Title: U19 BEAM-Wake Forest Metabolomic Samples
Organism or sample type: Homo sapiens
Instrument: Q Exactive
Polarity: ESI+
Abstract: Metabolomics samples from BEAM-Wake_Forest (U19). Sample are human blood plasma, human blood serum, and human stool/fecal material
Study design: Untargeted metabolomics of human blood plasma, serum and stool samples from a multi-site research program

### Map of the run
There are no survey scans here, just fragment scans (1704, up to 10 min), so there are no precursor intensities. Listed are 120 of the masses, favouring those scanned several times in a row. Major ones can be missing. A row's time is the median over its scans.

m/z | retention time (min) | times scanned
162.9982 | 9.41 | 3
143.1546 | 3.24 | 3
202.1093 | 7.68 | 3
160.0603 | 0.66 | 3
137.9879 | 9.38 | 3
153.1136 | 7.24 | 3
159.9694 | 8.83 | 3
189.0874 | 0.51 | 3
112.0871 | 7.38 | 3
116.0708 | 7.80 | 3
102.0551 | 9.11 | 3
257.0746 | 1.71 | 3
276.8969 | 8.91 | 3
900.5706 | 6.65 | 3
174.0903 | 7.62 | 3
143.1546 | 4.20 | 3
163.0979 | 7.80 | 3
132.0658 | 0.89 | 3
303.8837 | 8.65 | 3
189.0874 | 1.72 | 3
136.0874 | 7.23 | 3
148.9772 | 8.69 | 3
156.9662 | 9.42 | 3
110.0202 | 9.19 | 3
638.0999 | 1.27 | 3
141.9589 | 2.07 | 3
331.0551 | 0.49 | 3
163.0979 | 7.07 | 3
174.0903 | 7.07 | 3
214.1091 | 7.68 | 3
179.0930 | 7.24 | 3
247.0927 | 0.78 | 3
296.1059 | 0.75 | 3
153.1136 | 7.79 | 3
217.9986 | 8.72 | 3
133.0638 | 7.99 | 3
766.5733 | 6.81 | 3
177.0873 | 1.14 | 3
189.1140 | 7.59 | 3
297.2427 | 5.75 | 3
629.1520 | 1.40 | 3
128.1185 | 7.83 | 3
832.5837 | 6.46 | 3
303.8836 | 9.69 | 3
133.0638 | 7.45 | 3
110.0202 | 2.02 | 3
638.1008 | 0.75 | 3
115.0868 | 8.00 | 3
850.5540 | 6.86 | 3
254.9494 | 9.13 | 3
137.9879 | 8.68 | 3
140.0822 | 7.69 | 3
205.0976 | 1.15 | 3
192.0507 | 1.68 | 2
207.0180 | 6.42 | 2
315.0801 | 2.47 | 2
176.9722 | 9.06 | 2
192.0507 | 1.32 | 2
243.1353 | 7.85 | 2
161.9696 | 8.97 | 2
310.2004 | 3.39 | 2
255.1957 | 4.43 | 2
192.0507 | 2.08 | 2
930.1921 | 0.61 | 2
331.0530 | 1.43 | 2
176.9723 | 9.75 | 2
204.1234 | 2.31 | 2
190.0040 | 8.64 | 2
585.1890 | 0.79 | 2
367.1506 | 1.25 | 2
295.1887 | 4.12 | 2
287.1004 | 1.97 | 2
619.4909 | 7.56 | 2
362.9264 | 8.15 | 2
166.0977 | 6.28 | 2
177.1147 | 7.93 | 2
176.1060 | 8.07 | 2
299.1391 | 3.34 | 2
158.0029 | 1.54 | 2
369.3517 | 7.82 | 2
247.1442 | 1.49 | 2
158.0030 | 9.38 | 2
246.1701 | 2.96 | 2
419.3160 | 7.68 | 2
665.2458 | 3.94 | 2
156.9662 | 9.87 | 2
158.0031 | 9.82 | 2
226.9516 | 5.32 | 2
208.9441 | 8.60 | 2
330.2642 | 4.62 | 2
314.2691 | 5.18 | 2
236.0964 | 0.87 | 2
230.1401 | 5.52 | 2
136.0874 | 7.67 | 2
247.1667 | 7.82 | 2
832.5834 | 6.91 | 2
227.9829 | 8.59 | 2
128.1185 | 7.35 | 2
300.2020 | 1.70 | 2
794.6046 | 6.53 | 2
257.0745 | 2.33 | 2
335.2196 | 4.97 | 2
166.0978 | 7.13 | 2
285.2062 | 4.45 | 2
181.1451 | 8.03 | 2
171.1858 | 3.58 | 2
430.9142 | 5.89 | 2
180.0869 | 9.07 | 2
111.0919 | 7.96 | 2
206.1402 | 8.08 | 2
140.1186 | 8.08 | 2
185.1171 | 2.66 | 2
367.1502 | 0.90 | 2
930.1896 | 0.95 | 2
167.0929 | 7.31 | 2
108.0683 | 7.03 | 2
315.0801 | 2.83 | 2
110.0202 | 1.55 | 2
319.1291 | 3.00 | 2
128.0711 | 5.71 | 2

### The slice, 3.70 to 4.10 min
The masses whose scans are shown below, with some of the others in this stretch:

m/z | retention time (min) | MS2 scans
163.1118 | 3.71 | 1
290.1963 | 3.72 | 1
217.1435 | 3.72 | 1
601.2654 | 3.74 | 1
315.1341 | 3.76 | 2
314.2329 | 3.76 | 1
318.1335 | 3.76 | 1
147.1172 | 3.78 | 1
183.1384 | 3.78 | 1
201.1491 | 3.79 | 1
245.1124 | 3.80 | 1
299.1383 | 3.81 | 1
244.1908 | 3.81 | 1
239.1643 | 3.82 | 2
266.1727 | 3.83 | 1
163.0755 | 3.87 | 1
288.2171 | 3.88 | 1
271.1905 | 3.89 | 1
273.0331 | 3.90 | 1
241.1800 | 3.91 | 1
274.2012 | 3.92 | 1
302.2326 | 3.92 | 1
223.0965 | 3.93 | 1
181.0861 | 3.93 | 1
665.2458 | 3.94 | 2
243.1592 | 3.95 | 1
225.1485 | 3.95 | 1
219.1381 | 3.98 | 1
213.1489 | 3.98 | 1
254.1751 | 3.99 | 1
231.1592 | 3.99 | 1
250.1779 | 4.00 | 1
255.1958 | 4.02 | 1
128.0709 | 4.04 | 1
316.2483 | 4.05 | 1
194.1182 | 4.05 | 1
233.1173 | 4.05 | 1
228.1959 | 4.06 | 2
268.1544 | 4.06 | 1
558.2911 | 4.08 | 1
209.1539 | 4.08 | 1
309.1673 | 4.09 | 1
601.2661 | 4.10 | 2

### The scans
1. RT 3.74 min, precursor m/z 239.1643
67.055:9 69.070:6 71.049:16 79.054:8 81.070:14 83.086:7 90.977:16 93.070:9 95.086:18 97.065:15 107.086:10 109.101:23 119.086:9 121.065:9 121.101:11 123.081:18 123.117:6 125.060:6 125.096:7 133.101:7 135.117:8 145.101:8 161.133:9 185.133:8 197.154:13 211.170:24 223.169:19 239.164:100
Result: Composition C14H23O3+; not identified further. Confidence 1.00.
Assigned peaks: m/z 67.055 C5H7+; m/z 69.070 C5H9+; m/z 71.049 C4H7O+; m/z 79.054 C6H7+; m/z 81.070 C6H9+; m/z 83.086 C6H11+; m/z 93.070 C7H9+; m/z 95.086 C7H11+; m/z 97.065 C6H9O+; m/z 107.086 C8H11+; m/z 109.101 C8H13+; m/z 119.086 C9H11+; m/z 121.065 C8H9O+; m/z 121.101 C9H13+; m/z 123.081 C8H11O+; m/z 123.117 C9H15+; m/z 125.060 C7H9O2+; m/z 125.096 C8H13O+; m/z 133.101 C10H13+; m/z 135.117 C10H15+; m/z 145.101 C11H13+; m/z 161.133 C12H17+; m/z 185.133 C14H17+; m/z 197.154 C12H21O2+; m/z 211.170 C13H23O2+; m/z 239.164 C14H23O3+ (precursor)

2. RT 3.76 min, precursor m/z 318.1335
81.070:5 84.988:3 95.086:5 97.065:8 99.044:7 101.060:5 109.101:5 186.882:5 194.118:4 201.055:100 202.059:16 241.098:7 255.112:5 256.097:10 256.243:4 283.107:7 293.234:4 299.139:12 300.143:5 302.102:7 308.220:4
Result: C17H20NO5+; most likely C17H19NO5 as [M+H]+. No structure assigned. This scan alone may not settle the call. Confidence 0.82.
Assigned peaks: m/z 81.070 C6H9+; m/z 95.086 C7H11+; m/z 97.065 C6H9O+; m/z 99.044 C5H7O2+; m/z 101.060 C5H9O2+; m/z 109.101 C8H13+; m/z 194.118 C11H16NO2+; m/z 201.055 C12H9O3+; m/z 256.097 C15H14NO3+

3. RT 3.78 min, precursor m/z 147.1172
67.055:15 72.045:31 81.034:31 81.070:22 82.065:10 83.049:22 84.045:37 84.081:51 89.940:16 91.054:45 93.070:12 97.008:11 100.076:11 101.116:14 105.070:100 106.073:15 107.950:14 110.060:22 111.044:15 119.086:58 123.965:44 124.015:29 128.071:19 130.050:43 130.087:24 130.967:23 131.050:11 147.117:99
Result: Mass differences fit C2H4 to 119.086, C3H6 to 105.070, C4H8 to 91.054. Fragments with one fitting formula: 119.086 C9H11+, 105.070 C8H9+, 93.070 C7H9+, 91.054 C7H7+, 81.070 C6H9+, 67.055 C5H7+. Commonly read as 91.054 (benzyl or tropylium), though other structures fit.

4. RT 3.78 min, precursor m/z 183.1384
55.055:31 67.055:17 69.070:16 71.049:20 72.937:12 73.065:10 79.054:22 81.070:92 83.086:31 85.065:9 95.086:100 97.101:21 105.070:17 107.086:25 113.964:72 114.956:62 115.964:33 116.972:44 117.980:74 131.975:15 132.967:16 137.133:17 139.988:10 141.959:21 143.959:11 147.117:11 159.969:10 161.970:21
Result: C11H19O2+; most likely C11H18O2 as [M+H]+. No structure assigned. Confidence 0.74.
Assigned peaks: m/z 55.055 C4H7+; m/z 67.055 C5H7+; m/z 69.070 C5H9+; m/z 71.049 C4H7O+; m/z 73.065 C4H9O+; m/z 79.054 C6H7+; m/z 81.070 C6H9+; m/z 83.086 C6H11+; m/z 85.065 C5H9O+; m/z 95.086 C7H11+; m/z 97.101 C7H13+; m/z 105.070 C8H9+; m/z 107.086 C8H11+; m/z 137.133 C10H17+; m/z 147.117 C11H15+
Possible structures for C11H18O2 [M+H]+ (probability): Linalyl formate, C=CC(C)(CCC=C(C)C)OC=O 0.08; CC(C)=CC1C(COC=O)C1(C)C 0.03; something else 0.89

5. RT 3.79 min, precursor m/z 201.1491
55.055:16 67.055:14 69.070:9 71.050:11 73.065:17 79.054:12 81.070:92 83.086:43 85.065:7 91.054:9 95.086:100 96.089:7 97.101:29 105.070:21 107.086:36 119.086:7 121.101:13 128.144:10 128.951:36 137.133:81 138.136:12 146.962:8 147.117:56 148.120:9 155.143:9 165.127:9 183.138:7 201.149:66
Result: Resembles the [M+H-H2O]+ spectrum of Brassylic acid (O=C(O)CCCCCCCCCCCC(=O)O, m/z 227.1642); the precursor differs by -C2H2. Ion formula C11H21O3+. The scaffold is a hypothesis.
Assigned peaks: m/z 55.055 C4H7+; m/z 67.055 C5H7+; m/z 69.070 C5H9+; m/z 71.050 C4H7O+; m/z 73.065 C4H9O+; m/z 79.054 C6H7+; m/z 81.070 C6H9+; m/z 83.086 C6H11+; m/z 85.065 C5H9O+; m/z 91.054 C7H7+; m/z 95.086 C7H11+; m/z 97.101 C7H13+; m/z 105.070 C8H9+; m/z 107.086 C8H11+; m/z 119.086 C9H11+; m/z 121.101 C9H13+; m/z 137.133 C10H17+; m/z 147.117 C11H15+; m/z 155.143 C10H19O+; m/z 165.127 C11H17O+; m/z 183.138 C11H19O2+; m/z 201.149 C11H21O3+ (precursor)

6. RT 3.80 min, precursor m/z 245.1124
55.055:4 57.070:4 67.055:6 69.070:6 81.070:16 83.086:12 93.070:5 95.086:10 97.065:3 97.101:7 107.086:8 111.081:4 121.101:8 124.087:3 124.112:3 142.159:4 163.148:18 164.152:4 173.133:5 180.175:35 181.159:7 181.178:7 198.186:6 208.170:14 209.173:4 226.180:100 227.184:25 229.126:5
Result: Fragments with one fitting formula: 107.086 C8H11+, 93.070 C7H9+, 83.086 C6H11+, 81.070 C6H9+, 69.070 C5H9+, 67.055 C5H7+.

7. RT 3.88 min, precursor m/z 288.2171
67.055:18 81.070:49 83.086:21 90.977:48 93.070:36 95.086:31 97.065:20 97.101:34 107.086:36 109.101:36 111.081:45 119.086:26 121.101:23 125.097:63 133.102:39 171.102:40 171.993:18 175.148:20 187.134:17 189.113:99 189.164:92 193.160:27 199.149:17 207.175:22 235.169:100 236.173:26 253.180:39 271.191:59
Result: Composition C15H30NO4+; not identified further. Confidence 1.00.
Assigned peaks: m/z 67.055 C5H7+; m/z 81.070 C6H9+; m/z 83.086 C6H11+; m/z 93.070 C7H9+; m/z 95.086 C7H11+; m/z 97.065 C6H9O+; m/z 97.101 C7H13+; m/z 107.086 C8H11+; m/z 109.101 C8H13+; m/z 111.081 C7H11O+; m/z 119.086 C9H11+; m/z 121.101 C9H13+; m/z 125.097 C8H13O+; m/z 133.102 C10H13+; m/z 171.102 C9H15O3+; m/z 175.148 C13H19+; m/z 187.134 C10H19O3+; m/z 189.113 C9H17O4+; m/z 189.164 C14H21+; m/z 193.160 C13H21O+; m/z 199.149 C15H19+; m/z 207.175 C14H23O+; m/z 235.169 C15H23O2+; m/z 253.180 C15H25O3+; m/z 271.191 C15H27O4+

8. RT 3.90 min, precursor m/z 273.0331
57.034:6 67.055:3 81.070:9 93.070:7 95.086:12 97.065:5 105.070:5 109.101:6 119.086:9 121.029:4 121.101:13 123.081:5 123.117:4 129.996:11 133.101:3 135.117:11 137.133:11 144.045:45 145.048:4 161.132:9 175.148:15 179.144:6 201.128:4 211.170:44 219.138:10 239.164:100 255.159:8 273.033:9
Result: Fragments with one fitting formula: 57.034 C3H5O+.

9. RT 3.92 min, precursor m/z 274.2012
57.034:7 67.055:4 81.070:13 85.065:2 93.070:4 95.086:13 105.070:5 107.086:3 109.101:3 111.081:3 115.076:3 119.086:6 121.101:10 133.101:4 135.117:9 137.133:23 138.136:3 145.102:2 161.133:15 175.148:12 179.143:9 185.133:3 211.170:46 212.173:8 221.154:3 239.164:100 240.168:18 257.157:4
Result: C14H28NO4+; most likely C14H24O4 as [M+NH4]+. No structure assigned. Confidence 0.97. Class: Fatty Acyls.
Assigned peaks: m/z 57.034 C3H5O+; m/z 67.055 C5H7+; m/z 81.070 C6H9+; m/z 95.086 C7H11+; m/z 105.070 C8H9+; m/z 119.086 C9H11+; m/z 121.101 C9H13+; m/z 133.101 C10H13+; m/z 135.117 C10H15+; m/z 137.133 C10H17+; m/z 161.133 C12H17+; m/z 175.148 C13H19+; m/z 179.143 C12H19O+; m/z 211.170 C13H23O2+; m/z 239.164 C14H23O3+

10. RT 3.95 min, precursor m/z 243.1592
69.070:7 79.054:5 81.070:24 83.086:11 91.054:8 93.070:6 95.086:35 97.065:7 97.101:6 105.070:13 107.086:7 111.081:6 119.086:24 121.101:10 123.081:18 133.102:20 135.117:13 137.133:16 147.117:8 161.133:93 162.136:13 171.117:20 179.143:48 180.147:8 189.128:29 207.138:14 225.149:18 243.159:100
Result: C13H23O4+; most likely C13H22O4 as [M+H]+. No structure assigned. Confidence 0.96.
Assigned peaks: m/z 69.070 C5H9+; m/z 79.054 C6H7+; m/z 81.070 C6H9+; m/z 83.086 C6H11+; m/z 91.054 C7H7+; m/z 93.070 C7H9+; m/z 95.086 C7H11+; m/z 97.065 C6H9O+; m/z 97.101 C7H13+; m/z 105.070 C8H9+; m/z 107.086 C8H11+; m/z 111.081 C7H11O+; m/z 119.086 C9H11+; m/z 121.101 C9H13+; m/z 123.081 C8H11O+; m/z 133.102 C10H13+; m/z 135.117 C10H15+; m/z 137.133 C10H17+; m/z 147.117 C11H15+; m/z 161.133 C12H17+; m/z 171.117 C13H15+; m/z 179.143 C12H19O+; m/z 189.128 C13H17O+; m/z 207.138 C13H19O2+; m/z 225.149 C13H21O3+; m/z 243.159 C13H23O4+ (precursor)

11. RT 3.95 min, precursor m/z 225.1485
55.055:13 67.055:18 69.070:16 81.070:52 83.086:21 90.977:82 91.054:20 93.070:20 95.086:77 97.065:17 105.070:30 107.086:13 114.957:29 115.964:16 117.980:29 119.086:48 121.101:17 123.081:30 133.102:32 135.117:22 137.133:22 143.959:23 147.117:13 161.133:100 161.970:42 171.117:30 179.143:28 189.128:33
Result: Elutes with scan 10, and the two masses fit one molecule, C13H22O4, as [M+H]+ there and [M+H-H2O]+ here. So this ion is probably C13H21O3+.
Assigned peaks: m/z 55.055 C4H7+; m/z 67.055 C5H7+; m/z 69.070 C5H9+; m/z 81.070 C6H9+; m/z 83.086 C6H11+; m/z 91.054 C7H7+; m/z 93.070 C7H9+; m/z 95.086 C7H11+; m/z 97.065 C6H9O+; m/z 105.070 C8H9+; m/z 107.086 C8H11+; m/z 119.086 C9H11+; m/z 121.101 C9H13+; m/z 123.081 C8H11O+; m/z 133.102 C10H13+; m/z 135.117 C10H15+; m/z 137.133 C10H17+; m/z 147.117 C11H15+; m/z 161.133 C12H17+; m/z 171.117 C13H15+; m/z 179.143 C12H19O+; m/z 189.128 C13H17O+
Possible structures for C13H20O3 [M+H]+ (probability): 3-non-8-enyloxolane-2,5-dione, C=CCCCCCCCC1CC(=O)OC1=O 0.09; 1-oxacyclotetradec-11-ene-2,14-dione, O=C1CC=CCCCCCCCCC(=O)O1 0.09; something else 0.82

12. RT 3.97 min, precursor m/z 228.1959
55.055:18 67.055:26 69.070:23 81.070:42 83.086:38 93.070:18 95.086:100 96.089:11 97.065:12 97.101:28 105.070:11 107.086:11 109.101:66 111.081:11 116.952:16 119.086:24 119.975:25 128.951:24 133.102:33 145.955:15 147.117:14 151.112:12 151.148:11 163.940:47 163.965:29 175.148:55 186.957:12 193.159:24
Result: Composition C13H26NO2+; not identified further. Confidence 1.00.
Assigned peaks: m/z 55.055 C4H7+; m/z 67.055 C5H7+; m/z 69.070 C5H9+; m/z 81.070 C6H9+; m/z 83.086 C6H11+; m/z 93.070 C7H9+; m/z 95.086 C7H11+; m/z 97.065 C6H9O+; m/z 97.101 C7H13+; m/z 105.070 C8H9+; m/z 107.086 C8H11+; m/z 109.101 C8H13+; m/z 111.081 C7H11O+; m/z 119.086 C9H11+; m/z 133.102 C10H13+; m/z 147.117 C11H15+; m/z 151.112 C10H15O+; m/z 151.148 C11H19+; m/z 175.148 C13H19+; m/z 193.159 C13H21O+

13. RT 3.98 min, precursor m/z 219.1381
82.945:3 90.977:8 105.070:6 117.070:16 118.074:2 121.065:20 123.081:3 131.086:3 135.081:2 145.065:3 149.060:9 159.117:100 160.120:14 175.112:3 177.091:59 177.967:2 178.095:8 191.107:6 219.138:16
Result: Composition C14H19O2+; not identified further. Confidence 1.00.
Assigned peaks: m/z 105.070 C8H9+; m/z 117.070 C9H9+; m/z 121.065 C8H9O+; m/z 149.060 C9H9O2+; m/z 159.117 C12H15+; m/z 177.091 C11H13O2+; m/z 191.107 C12H15O2+; m/z 219.138 C14H19O2+ (precursor)

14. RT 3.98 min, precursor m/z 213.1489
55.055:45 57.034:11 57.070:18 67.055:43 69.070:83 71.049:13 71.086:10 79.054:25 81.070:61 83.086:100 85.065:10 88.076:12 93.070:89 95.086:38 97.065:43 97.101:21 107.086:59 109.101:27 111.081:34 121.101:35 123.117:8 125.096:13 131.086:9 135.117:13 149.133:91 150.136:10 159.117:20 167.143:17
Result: Composition C12H21O3+; not identified further. Confidence 1.00.
Assigned peaks: m/z 55.055 C4H7+; m/z 57.034 C3H5O+; m/z 57.070 C4H9+; m/z 67.055 C5H7+; m/z 69.070 C5H9+; m/z 71.049 C4H7O+; m/z 71.086 C5H11+; m/z 79.054 C6H7+; m/z 81.070 C6H9+; m/z 83.086 C6H11+; m/z 85.065 C5H9O+; m/z 93.070 C7H9+; m/z 95.086 C7H11+; m/z 97.065 C6H9O+; m/z 97.101 C7H13+; m/z 107.086 C8H11+; m/z 109.101 C8H13+; m/z 111.081 C7H11O+; m/z 121.101 C9H13+; m/z 123.117 C9H15+; m/z 125.096 C8H13O+; m/z 131.086 C10H11+; m/z 135.117 C10H15+; m/z 149.133 C11H17+; m/z 159.117 C12H15+; m/z 167.143 C11H19O+

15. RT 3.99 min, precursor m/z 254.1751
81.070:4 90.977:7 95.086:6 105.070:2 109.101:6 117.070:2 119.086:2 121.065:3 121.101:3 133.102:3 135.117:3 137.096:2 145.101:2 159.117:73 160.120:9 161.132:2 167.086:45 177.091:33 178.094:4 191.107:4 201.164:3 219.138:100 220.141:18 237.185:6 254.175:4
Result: C14H24NO3+; most likely C14H20O3 as [M+NH4]+. No structure assigned. Confidence 0.98.
Assigned peaks: m/z 95.086 C7H11+; m/z 109.101 C8H13+; m/z 159.117 C12H15+; m/z 177.091 C11H13O2+; m/z 191.107 C12H15O2+; m/z 219.138 C14H19O2+; m/z 254.175 C14H24NO3+ (precursor)

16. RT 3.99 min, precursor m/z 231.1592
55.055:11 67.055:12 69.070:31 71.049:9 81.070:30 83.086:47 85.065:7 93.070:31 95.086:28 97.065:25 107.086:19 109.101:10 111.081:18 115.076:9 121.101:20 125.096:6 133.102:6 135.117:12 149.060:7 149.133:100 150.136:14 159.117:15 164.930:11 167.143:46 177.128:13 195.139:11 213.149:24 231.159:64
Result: C12H23O4+; most likely C12H22O4 as [M+H]+. No structure assigned. Confidence 0.97.
Assigned peaks: m/z 55.055 C4H7+; m/z 67.055 C5H7+; m/z 69.070 C5H9+; m/z 71.049 C4H7O+; m/z 81.070 C6H9+; m/z 83.086 C6H11+; m/z 85.065 C5H9O+; m/z 93.070 C7H9+; m/z 95.086 C7H11+; m/z 97.065 C6H9O+; m/z 107.086 C8H11+; m/z 109.101 C8H13+; m/z 111.081 C7H11O+; m/z 115.076 C6H11O2+; m/z 121.101 C9H13+; m/z 125.096 C8H13O+; m/z 133.102 C10H13+; m/z 135.117 C10H15+; m/z 149.133 C11H17+; m/z 159.117 C12H15+; m/z 167.143 C11H19O+; m/z 177.128 C12H17O+; m/z 195.139 C12H19O2+; m/z 213.149 C12H21O3+; m/z 231.159 C12H23O4+ (precursor)
Possible structures for C12H22O4 [M+H]+ (probability): Dodecanedioic acid, O=C(O)CCCCCCCCCCC(=O)O 0.39; something else 0.61

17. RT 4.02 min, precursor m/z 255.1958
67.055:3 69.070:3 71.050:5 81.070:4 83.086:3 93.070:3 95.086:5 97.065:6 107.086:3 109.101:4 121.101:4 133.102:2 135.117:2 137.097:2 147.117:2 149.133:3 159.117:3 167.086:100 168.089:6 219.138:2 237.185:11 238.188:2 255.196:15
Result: C15H27O3+; most likely C15H26O3 as [M+H]+. No structure assigned. Some main peaks are unassigned, so the spectrum may be mixed.

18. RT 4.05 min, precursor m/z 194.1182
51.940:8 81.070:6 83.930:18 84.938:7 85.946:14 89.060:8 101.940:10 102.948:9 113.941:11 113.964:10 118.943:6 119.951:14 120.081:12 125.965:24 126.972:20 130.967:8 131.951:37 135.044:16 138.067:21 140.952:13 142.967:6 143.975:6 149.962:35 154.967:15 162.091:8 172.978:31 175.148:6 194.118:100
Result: Reads as inorganic or metal-containing ion. Confidence 0.80.

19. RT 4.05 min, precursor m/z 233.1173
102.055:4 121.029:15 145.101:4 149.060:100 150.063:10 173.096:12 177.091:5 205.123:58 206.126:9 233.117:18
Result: Composition C14H17O3+; not identified further. Confidence 1.00. Class: Organooxygen compounds.
Assigned peaks: m/z 121.029 C7H5O2+; m/z 149.060 C9H9O2+; m/z 173.096 C12H13O+; m/z 177.091 C11H13O2+; m/z 205.123 C13H17O2+; m/z 233.117 C14H17O3+ (precursor)

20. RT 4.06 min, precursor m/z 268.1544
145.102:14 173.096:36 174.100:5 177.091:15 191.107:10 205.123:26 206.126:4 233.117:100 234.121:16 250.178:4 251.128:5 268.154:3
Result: Composition C14H22NO4+; not identified further. Confidence 1.00.
Assigned peaks: m/z 145.102 C11H13+; m/z 173.096 C12H13O+; m/z 177.091 C11H13O2+; m/z 191.107 C12H15O2+; m/z 205.123 C13H17O2+; m/z 233.117 C14H17O3+; m/z 251.128 C14H19O4+; m/z 268.154 C14H22NO4+ (precursor)

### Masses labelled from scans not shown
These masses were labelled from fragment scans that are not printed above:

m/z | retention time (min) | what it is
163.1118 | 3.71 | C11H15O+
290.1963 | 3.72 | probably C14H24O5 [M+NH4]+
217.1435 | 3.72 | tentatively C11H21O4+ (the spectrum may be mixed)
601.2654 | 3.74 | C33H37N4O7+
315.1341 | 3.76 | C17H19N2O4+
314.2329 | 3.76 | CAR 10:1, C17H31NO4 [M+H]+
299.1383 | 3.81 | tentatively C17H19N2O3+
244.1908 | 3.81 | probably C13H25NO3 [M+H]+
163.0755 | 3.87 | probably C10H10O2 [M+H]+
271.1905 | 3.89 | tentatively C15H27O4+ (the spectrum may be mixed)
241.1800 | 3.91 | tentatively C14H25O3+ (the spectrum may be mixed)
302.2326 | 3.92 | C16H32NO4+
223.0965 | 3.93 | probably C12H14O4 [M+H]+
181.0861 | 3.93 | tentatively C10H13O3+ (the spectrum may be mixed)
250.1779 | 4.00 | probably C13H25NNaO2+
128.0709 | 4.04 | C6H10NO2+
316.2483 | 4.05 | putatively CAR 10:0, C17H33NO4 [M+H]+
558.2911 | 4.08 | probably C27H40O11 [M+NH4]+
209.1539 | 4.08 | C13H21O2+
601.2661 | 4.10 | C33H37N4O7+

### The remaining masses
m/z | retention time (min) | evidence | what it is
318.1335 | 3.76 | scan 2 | probably C17H19NO5 [M+H]+
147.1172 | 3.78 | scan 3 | unknown
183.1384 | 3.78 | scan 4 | probably C11H18O2 [M+H]+
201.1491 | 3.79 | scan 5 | C11H21O3+
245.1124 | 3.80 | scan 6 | unknown
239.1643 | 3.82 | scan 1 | C14H23O3+
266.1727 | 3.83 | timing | probably [M+Na]+ of the molecule that gives 244.1908 (C13H25NO3)
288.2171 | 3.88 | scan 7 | C15H30NO4+
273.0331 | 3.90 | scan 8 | unknown
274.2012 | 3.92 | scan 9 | probably C14H24O4 [M+NH4]+
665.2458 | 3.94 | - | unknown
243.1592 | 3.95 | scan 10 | probably C13H22O4 [M+H]+
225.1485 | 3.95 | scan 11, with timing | probably [M+H-H2O]+ of the molecule that gives 243.1592 (C13H22O4)
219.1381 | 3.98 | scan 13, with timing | probably [M+H-H2O]+ of the molecule that gives 254.1751 (C14H20O3)
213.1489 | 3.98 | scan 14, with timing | probably [M+H-H2O]+ of the molecule that gives 231.1592 (C12H22O4)
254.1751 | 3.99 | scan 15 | probably C14H20O3 [M+NH4]+
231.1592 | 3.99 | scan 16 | probably C12H22O4 [M+H]+
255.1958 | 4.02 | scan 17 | probably C15H26O3 [M+H]+ (the spectrum may be mixed)
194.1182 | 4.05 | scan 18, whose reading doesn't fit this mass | unknown
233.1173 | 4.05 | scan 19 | C14H17O3+
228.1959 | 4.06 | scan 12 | C13H26NO2+
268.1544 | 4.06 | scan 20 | C14H22NO4+
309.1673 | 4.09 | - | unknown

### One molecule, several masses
- At 3.81 min, 2 masses probably come from one molecule, C13H25NO3: 244.1908 [M+H]+ and 266.1727 [M+Na]+.
- At 3.95 min, 2 masses probably come from one molecule, C13H22O4: 243.1592 [M+H]+ and 225.1485 [M+H-H2O]+.
- At 3.99 min, 2 masses probably come from one molecule, C14H20O3: 254.1751 [M+NH4]+ and 219.1381 [M+H-H2O]+.
- At 3.99 min, 2 masses probably come from one molecule, C12H22O4: 231.1592 [M+H]+ and 213.1489 [M+H-H2O]+.